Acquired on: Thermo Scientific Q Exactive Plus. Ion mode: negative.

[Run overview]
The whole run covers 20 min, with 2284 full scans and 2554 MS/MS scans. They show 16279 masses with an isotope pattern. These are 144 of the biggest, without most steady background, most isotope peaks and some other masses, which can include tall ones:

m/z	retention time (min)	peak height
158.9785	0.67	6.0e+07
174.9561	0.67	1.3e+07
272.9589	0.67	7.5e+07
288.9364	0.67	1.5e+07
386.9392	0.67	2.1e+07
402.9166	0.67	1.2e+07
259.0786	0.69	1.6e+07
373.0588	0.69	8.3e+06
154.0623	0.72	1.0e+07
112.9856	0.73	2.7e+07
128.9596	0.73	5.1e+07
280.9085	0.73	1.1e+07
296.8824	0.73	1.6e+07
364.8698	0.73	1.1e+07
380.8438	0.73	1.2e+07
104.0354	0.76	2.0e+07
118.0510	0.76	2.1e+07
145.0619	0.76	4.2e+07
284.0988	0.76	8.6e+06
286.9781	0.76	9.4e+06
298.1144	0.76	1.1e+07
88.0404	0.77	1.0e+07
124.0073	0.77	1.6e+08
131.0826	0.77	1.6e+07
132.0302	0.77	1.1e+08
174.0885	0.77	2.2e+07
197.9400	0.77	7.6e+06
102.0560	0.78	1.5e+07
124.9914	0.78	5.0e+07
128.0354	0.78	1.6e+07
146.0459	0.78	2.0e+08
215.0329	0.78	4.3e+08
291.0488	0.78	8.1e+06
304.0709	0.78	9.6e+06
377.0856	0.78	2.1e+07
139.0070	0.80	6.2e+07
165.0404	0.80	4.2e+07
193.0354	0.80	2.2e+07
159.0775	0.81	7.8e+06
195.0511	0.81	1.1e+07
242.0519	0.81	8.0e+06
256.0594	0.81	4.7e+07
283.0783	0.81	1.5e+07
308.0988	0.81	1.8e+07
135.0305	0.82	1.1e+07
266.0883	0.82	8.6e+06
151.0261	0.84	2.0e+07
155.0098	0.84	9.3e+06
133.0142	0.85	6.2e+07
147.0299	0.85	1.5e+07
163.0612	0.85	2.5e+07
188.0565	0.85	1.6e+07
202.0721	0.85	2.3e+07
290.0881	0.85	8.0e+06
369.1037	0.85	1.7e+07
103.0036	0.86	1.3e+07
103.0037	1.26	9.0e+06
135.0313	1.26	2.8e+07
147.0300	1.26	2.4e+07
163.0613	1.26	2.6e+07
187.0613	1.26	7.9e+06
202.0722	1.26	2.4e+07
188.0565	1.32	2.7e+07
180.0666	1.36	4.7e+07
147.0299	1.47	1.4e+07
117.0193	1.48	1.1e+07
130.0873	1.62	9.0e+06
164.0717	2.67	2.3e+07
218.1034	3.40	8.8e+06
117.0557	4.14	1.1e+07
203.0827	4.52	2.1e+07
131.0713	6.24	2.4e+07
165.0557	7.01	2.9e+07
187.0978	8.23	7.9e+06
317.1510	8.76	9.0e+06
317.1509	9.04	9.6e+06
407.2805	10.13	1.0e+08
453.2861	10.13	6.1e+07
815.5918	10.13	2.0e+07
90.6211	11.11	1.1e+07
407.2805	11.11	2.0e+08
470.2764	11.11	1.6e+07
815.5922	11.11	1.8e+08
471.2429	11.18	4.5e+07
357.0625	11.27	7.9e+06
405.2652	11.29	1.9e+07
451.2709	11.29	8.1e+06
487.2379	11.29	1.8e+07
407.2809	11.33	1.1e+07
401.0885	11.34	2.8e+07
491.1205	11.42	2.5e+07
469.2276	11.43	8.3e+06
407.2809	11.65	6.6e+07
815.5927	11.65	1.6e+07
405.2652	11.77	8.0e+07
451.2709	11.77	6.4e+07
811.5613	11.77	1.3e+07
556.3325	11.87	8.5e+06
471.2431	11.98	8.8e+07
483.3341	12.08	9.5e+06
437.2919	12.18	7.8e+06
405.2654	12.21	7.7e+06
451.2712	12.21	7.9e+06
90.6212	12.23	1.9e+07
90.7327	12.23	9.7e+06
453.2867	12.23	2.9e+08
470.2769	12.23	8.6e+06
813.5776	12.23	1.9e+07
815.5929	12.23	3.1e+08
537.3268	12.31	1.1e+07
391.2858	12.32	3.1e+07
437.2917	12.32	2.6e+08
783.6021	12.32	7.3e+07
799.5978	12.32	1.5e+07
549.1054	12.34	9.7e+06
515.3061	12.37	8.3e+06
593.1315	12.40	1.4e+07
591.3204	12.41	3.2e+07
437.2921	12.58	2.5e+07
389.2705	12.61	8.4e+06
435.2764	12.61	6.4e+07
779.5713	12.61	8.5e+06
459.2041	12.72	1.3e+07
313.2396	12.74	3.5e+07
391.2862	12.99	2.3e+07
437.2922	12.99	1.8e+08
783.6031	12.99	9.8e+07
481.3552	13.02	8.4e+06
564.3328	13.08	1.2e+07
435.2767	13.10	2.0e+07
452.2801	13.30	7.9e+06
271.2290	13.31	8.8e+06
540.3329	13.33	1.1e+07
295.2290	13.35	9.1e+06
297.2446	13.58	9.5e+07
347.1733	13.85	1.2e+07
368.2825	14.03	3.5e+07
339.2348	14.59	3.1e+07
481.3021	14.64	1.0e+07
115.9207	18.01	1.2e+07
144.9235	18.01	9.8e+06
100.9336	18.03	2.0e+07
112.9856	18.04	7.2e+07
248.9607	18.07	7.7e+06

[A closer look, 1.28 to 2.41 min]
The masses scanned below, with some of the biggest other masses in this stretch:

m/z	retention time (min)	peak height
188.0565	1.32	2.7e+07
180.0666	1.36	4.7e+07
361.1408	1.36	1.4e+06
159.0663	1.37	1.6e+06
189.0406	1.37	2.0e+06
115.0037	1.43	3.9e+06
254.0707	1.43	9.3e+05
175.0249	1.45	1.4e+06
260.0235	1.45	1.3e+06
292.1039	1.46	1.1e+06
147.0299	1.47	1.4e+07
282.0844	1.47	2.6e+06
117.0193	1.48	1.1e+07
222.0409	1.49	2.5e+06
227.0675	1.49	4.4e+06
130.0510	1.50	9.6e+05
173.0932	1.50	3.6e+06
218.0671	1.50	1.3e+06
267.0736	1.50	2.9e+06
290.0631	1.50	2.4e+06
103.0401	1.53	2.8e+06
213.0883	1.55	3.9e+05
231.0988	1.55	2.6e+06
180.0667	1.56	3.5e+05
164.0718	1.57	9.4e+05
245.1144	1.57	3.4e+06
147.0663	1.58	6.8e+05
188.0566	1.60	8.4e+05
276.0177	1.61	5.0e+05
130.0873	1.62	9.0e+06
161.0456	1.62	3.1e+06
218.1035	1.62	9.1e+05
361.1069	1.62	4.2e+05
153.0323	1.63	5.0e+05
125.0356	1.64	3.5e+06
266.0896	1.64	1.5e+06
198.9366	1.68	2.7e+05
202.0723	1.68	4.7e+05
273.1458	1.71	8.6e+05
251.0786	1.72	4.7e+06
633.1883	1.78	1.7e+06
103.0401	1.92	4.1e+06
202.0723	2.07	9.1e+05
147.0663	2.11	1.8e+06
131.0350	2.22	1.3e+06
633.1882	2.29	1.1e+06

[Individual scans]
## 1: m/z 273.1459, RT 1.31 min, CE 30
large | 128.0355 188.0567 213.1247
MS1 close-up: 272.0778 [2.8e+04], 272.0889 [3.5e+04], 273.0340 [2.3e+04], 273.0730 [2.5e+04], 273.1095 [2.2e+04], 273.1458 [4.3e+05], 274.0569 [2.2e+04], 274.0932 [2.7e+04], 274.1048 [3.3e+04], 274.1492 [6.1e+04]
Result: Composition C12H21N2O5-; not identified further. Estimated probability 0.93. Class: Carboxylic acids and derivatives.
Assigned peaks: 128.0355 = C5H6NO3-; 188.0567 = C7H10NO5-; 213.1247 = C10H17N2O3-

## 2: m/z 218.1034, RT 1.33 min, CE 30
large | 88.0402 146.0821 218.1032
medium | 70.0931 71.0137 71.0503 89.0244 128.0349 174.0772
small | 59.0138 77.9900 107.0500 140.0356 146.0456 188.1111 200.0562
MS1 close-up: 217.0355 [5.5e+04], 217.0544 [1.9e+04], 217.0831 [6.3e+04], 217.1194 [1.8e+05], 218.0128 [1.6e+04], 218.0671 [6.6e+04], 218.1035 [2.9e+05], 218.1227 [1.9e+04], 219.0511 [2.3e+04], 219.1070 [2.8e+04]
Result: Level 2: pantothenic acid | C9H17NO5 | [M-H]- | CC(C)(CO)C(O)C(=O)NCCC(=O)O. (Organic oxygen compounds > Organooxygen compounds).
Assigned peaks: 59.0138 = C2H3O2- acetate or sugar cross-ring ion; 71.0137 = C3H3O2-; 71.0503 = C4H7O-; 88.0402 = C3H6NO2-; 146.0821 = C6H12NO3-; 218.1032 = C9H16NO5- (precursor)

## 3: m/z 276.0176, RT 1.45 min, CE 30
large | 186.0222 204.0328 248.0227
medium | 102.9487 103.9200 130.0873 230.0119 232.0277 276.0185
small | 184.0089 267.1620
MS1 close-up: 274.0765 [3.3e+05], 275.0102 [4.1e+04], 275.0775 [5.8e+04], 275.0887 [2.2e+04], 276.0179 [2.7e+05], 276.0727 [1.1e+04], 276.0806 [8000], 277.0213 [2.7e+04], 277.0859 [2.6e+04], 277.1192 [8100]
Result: Ion formula probably C9H10NO7S-. Estimated probability 0.67.
Assigned peaks: 186.0222 = C7H8NO3S-; 204.0328 = C7H10NO4S-; 230.0119 = C8H8NO5S-; 232.0277 = C8H10NO5S-; 248.0227 = C8H10NO6S-; 276.0185 = C9H10NO7S- (precursor)

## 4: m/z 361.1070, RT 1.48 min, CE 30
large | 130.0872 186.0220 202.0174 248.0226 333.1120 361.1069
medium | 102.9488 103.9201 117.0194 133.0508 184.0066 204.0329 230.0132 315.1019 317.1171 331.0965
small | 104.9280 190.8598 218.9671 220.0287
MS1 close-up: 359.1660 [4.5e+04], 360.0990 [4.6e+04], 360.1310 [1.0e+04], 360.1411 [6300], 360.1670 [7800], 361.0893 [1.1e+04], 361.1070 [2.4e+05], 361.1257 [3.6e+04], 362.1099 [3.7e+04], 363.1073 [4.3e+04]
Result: Losses from the precursor: CO to 333.1120, CO2 to 317.1171. Tentative formulas, best first: C14H21N2O7S- 0.51. If C14H21N2O7S-: assigned ions: 333.1120 C13H21N2O6S-, 331.0965 C13H19N2O6S-, 317.1171 C13H21N2O5S-, 315.1019 C13H19N2O5S-, 248.0226 C8H10NO6S-, 230.0132 C8H8NO5S-, 220.0287 C7H10NO5S-, 204.0329 C7H10NO4S-, 202.0174 C7H8NO4S-, 184.0066 C7H6NO3S-, 133.0508 C5H9O4-, 130.0872 C6H12NO2-, 117.0194 C4H5O4-. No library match.

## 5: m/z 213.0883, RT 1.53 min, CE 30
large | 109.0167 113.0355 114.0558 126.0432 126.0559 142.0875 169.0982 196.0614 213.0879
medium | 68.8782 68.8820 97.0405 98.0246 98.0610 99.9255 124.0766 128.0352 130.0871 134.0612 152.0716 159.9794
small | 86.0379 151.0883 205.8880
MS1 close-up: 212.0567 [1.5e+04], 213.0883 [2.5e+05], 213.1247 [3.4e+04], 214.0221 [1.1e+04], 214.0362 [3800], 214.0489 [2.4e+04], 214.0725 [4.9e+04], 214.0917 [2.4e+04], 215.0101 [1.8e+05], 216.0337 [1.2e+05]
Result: Ion C9H13N2O4-, likely [M-H]- of C9H14N2O4; structure open. Estimated probability 0.86. Class: Carboxylic acids and derivatives.
Chance of each structure for C9H14N2O4 [M-H]-: CC(C)C(C(=O)O)N1C(=O)CC(N)C1=O (in silico), p=0.11; Cairomycin A, CC(C)C1NC(=O)C(CC(=O)O)NC1=O, p=0.09; CC(C)C(NC(=O)C=CC(N)=O)C(=O)O (in silico), p=0.04; something else, p=0.76
Assigned peaks: 97.0405 = C4H5N2O-; 98.0246 = C4H4NO2-; 98.0610 = C5H8NO-; 109.0167 = C5H3NO2-•; 113.0355 = C4H5N2O2-; 114.0558 = C5H8NO2-; 124.0766 = C7H10NO-; 126.0432 = C5H6N2O2-•; 126.0559 = C6H8NO2-; 128.0352 = C5H6NO3-; 130.0871 = C6H12NO2-; 134.0612 = C8H8NO-; 142.0875 = C7H12NO2-; 151.0883 = C8H11N2O-; 152.0716 = C8H10NO2-; 169.0982 = C8H13N2O2-; 196.0614 = C9H10NO4-; 213.0879 = C9H13N2O4- (precursor)

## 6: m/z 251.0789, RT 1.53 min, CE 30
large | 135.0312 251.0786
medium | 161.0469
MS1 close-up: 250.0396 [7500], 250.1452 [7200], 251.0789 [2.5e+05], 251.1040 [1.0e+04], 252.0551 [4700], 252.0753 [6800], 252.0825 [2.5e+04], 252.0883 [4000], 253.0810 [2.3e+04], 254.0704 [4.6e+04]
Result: Composition C10H11N4O4-; not identified further. Estimated probability 1.00. Class: Purine nucleosides.
Assigned peaks: 135.0312 = C5H3N4O-; 161.0469 = C7H5N4O-; 251.0786 = C10H11N4O4- (precursor)

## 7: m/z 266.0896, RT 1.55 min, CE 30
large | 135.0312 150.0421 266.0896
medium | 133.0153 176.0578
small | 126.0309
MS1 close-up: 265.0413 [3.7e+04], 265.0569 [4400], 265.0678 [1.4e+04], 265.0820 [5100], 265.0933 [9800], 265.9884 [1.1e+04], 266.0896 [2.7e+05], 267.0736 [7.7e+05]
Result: Composition C10H12N5O4-; not identified further. Estimated probability 1.00. Class: Purine nucleosides.
Assigned peaks: 135.0312 = C5H3N4O-; 150.0421 = C5H4N5O-; 176.0578 = C7H6N5O-; 266.0896 = C10H12N5O4- (precursor)

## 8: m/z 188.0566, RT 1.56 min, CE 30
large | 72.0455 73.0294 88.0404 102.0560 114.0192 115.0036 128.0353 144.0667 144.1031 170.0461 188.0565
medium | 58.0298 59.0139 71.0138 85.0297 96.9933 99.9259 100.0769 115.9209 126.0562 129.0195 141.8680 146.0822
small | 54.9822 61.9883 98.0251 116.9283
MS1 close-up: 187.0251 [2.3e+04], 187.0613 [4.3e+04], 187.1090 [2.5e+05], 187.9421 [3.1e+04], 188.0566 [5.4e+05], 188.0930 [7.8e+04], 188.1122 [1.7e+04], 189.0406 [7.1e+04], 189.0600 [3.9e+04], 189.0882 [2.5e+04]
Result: Composition C7H10NO5-; not identified further. Estimated probability 1.00. Class: Carboxylic acids and derivatives.
Assigned peaks: 58.0298 = C2H4NO-; 59.0139 = C2H3O2-; 71.0138 = C3H3O2-; 72.0455 = C3H6NO-; 73.0294 = C3H5O2-; 85.0297 = C4H5O2-; 88.0404 = C3H6NO2-; 96.9933 = C4HO3-; 100.0769 = C5H10NO-; 102.0560 = C4H8NO2-; 114.0192 = C4H4NO3-; 115.0036 = C4H3O4-; 126.0562 = C6H8NO2-; 128.0353 = C5H6NO3-; 129.0195 = C5H5O4-; 144.0667 = C6H10NO3-; 170.0461 = C7H8NO4-; 188.0565 = C7H10NO5- (precursor)

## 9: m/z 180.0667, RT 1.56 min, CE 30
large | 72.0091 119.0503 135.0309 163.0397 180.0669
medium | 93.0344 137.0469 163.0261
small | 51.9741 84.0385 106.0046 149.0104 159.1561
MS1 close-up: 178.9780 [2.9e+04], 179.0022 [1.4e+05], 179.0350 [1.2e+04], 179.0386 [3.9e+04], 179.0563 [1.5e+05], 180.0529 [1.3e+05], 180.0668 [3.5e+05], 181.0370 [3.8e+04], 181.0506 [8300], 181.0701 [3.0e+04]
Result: Tentatively Tyrosine, NC(Cc1ccc(O)cc1)C(=O)O (C9H11NO3, [M-H]-). Estimated probability 0.61. Class: Carboxylic acids and derivatives.
Chance of each structure for C9H11NO3 [M-H]-: Tyrosine, NC(Cc1ccc(O)cc1)C(=O)O, p=0.61; 2-amino-3-(5-oxocyclohexa-1,3-dien-1-yl)propanoic acid, NC(CC1=CC=CC(=O)C1)C(=O)O, p=0.19; o-Tyrosine, NC(Cc1ccccc1O)C(=O)O, p=0.03; something else, p=0.17
Assigned peaks: 72.0091 = C2H2NO2-; 93.0344 = C6H5O-; 119.0503 = C8H7O-; 163.0397 = C9H7O3-; 180.0669 = C9H10NO3- (precursor)

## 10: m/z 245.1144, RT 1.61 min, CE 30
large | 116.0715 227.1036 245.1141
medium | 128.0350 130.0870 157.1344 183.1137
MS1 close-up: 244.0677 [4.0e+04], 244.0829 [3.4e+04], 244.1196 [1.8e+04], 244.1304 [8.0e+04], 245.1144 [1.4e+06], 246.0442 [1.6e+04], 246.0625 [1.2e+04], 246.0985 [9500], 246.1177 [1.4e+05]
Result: [M-H]- of C10H18N2O5. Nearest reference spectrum Val-Glu, CC(C)C(N)C(=O)NC(CCC(=O)O)C(=O)O; the fit is partial, so an isomer is as likely. Belongs to Organic acids and derivatives / Carboxylic acids and derivatives.
Assigned peaks: 116.0715 = C5H10NO2-; 128.0350 = C5H6NO3-; 157.1344 = C8H17N2O-; 183.1137 = C9H15N2O2-; 227.1036 = C10H15N2O4-; 245.1141 = C10H17N2O5- (precursor)

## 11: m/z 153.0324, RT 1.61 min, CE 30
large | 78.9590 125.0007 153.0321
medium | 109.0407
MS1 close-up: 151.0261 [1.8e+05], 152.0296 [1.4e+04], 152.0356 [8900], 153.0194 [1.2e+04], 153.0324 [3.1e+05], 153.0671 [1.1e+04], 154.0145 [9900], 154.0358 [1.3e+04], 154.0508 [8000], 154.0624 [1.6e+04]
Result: Ion C4H10O4P-, likely [M-H]- of C4H11O4P; structure open. Estimated probability 0.91.
Chance of each structure for C4H11O4P [M-H]-: Diethyl hydrogen phosphate, CCOP(=O)(O)OCC, p=0.19; something else, p=0.81
Assigned peaks: 78.9590 = O3P-; 125.0007 = C2H6O4P-; 153.0321 = C4H10O4P- (precursor)

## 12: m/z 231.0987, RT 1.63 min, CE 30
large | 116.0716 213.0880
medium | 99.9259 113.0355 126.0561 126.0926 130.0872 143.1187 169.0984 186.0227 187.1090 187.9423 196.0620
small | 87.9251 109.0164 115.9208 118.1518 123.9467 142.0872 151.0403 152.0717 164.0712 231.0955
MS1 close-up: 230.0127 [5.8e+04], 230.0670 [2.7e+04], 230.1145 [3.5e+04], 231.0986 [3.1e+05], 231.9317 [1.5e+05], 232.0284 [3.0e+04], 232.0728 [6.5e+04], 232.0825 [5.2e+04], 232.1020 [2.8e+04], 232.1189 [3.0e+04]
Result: Likely Aspartyl-Valine, CC(C)C(NC(=O)C(N)CC(=O)O)C(=O)O or a close isomer (C9H16N2O5, [M-H]-). Estimated probability 0.77. Class: Carboxylic acids and derivatives.
Assigned peaks: 113.0355 = C4H5N2O2-; 116.0716 = C5H10NO2-; 126.0561 = C6H8NO2-; 126.0926 = C7H12NO-; 130.0872 = C6H12NO2-; 142.0872 = C7H12NO2-; 143.1187 = C7H15N2O-; 151.0403 = C8H7O3-; 152.0717 = C8H10NO2-; 169.0984 = C8H13N2O2-; 187.1090 = C8H15N2O3-; 196.0620 = C9H10NO4-; 213.0880 = C9H13N2O4-

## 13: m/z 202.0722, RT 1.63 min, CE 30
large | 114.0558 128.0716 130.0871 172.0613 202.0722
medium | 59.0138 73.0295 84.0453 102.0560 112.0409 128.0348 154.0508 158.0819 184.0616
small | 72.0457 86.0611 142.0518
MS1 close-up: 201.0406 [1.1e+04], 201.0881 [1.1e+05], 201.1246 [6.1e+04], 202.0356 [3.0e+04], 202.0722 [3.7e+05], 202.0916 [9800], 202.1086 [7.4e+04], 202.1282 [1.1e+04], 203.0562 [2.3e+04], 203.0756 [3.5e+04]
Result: Composition C8H12NO5-; not identified further. Estimated probability 0.97. Class: Carboxylic acids and derivatives.
Assigned peaks: 59.0138 = C2H3O2-; 72.0457 = C3H6NO-; 73.0295 = C3H5O2-; 84.0453 = C4H6NO-; 86.0611 = C4H8NO-; 102.0560 = C4H8NO2-; 112.0409 = C5H6NO2-; 114.0558 = C5H8NO2-; 128.0348 = C5H6NO3-; 128.0716 = C6H10NO2-; 130.0871 = C6H12NO2-; 142.0518 = C6H8NO3-; 154.0508 = C7H8NO3-; 158.0819 = C7H12NO3-; 172.0613 = C7H10NO4-; 184.0616 = C8H10NO4-; 202.0722 = C8H12NO5- (precursor)

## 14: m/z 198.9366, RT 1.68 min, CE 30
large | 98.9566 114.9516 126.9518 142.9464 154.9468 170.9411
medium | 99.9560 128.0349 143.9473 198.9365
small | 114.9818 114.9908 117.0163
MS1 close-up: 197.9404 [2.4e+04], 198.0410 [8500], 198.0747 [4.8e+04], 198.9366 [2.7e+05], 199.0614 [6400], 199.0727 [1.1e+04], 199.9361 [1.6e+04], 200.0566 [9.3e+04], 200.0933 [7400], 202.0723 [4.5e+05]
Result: Likely inorganic or metal-containing ion. Estimated probability 0.80.

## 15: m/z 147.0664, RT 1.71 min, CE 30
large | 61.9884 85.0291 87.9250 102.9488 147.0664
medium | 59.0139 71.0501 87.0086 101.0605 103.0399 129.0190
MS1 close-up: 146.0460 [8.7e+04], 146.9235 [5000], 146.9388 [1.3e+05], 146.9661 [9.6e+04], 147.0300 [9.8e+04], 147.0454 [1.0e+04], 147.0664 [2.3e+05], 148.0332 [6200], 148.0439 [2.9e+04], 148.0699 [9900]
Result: Composition C6H11O4-; not identified further. Much of the strong signal is not assigned to this ion. The spectrum may be mixed.

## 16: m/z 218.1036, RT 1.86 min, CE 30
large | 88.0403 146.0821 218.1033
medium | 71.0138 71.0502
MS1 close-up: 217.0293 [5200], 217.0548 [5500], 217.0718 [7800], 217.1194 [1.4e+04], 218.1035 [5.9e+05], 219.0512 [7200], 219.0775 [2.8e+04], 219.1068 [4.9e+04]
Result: [M-H]-, C9H17NO5, CC(C)(CO)C(O)C(=O)NCCC(=O)O, pantothenic acid [level 2]. (Organic oxygen compounds / Organooxygen compounds).
Assigned peaks: 71.0138 = C3H3O2-; 71.0502 = C4H7O-; 88.0403 = C3H6NO2-; 146.0821 = C6H12NO3-; 218.1033 = C9H16NO5- (precursor)

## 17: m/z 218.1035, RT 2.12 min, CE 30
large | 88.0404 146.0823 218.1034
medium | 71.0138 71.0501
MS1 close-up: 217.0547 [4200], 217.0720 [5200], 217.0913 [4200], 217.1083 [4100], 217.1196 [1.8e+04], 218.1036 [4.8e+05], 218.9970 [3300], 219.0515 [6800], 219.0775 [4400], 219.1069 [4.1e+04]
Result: pantothenic acid, C9H17NO5, [M-H]-, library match (level 2). SMILES CC(C)(CO)C(O)C(=O)NCCC(=O)O. Class: Organic oxygen compounds / Organooxygen compounds.
Assigned peaks: 71.0138 = C3H3O2-; 71.0501 = C4H7O-; 88.0404 = C3H6NO2-; 146.0823 = C6H12NO3-; 218.1034 = C9H16NO5- (precursor)

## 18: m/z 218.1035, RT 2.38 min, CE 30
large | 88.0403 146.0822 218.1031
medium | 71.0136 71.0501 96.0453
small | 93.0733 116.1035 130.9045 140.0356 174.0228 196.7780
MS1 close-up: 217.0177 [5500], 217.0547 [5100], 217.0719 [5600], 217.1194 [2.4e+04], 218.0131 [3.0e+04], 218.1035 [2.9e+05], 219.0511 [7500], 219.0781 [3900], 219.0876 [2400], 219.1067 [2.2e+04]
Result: Best structure, with high confidence: pantothenic acid, CC(C)(CO)C(O)C(=O)NCCC(=O)O (C9H17NO5, [M-H]-). Estimated probability 0.96. Class: Organooxygen compounds.
Chance of each structure for C9H17NO5 [M-H]-: pantothenic acid, CC(C)(CO)C(O)C(=O)NCCC(=O)O, p=0.96; something else, p=0.04
Assigned peaks: 71.0136 = C3H3O2-; 71.0501 = C4H7O-; 88.0403 = C3H6NO2-; 96.0453 = C5H6NO-; 140.0356 = C6H6NO3-; 146.0822 = C6H12NO3-; 218.1031 = C9H16NO5- (precursor)

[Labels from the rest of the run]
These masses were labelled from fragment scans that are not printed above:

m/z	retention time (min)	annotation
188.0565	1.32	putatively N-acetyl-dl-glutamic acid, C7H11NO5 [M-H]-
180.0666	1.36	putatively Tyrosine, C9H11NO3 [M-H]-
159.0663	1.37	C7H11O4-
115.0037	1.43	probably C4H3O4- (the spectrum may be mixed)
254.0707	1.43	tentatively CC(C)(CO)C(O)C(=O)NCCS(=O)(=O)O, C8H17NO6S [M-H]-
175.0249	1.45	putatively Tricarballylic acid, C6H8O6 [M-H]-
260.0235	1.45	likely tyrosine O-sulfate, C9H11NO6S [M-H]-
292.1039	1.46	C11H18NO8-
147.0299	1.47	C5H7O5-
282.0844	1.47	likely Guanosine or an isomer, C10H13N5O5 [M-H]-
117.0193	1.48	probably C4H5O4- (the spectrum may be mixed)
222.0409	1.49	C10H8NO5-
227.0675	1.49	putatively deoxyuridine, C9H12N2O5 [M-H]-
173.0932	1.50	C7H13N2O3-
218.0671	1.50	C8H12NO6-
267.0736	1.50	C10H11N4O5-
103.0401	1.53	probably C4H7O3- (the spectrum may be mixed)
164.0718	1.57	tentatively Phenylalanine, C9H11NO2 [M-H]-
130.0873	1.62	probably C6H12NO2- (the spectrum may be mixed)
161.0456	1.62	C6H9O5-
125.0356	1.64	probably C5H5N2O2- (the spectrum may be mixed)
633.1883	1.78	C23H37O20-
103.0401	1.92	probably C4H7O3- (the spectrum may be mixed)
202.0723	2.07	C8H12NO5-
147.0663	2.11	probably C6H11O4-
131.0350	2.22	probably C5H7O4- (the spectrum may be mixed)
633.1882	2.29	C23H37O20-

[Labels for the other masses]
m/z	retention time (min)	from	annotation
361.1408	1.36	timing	probably [2M-H]- of the molecule that gives 180.0666 (putatively Tyrosine)
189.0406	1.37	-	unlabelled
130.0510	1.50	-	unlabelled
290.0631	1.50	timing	probably [M+NO3]- of the molecule that gives 227.0675 (putatively deoxyuridine)
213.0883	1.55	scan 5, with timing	probably [M-H-H2O]- of the molecule that gives 231.0988 (likely Aspartyl-Valine or an isomer)
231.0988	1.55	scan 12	likely Aspartyl-Valine or an isomer, C9H16N2O5 [M-H]-
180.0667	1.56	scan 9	tentatively Tyrosine, C9H11NO3 [M-H]-
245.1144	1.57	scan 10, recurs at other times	tentatively Val-Glu or an isomer, C10H18N2O5 [M-H]- (perhaps background, or a peak's tail)
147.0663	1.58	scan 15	probably C6H11O4- (the spectrum may be mixed)
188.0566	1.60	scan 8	C7H10NO5-
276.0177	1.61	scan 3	tentatively C9H10NO7S-
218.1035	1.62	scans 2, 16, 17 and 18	putatively pantothenic acid, C9H17NO5 [M-H]-
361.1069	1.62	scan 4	unlabelled
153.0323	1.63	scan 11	probably C4H11O4P [M-H]-
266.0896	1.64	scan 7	C10H12N5O4-
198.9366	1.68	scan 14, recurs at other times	probably an inorganic or metal-containing ion (perhaps background, or a peak's tail)
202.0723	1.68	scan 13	C8H12NO5-
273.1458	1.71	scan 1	C12H21N2O5-
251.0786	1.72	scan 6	C10H11N4O4-

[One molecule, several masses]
- At 1.36 min, 2 masses probably come from one molecule, putatively Tyrosine (C9H11NO3): 180.0666 [M-H]- and 361.1408 [2M-H]-.
- At 1.49 min, 2 masses probably come from one molecule, putatively deoxyuridine (C9H12N2O5): 227.0675 [M-H]- and 290.0631 [M+NO3]-.
- At 1.55 min, 2 masses probably come from one molecule, likely Aspartyl-Valine or an isomer (C9H16N2O5): 231.0988 [M-H]- and 213.0883 [M-H-H2O]-.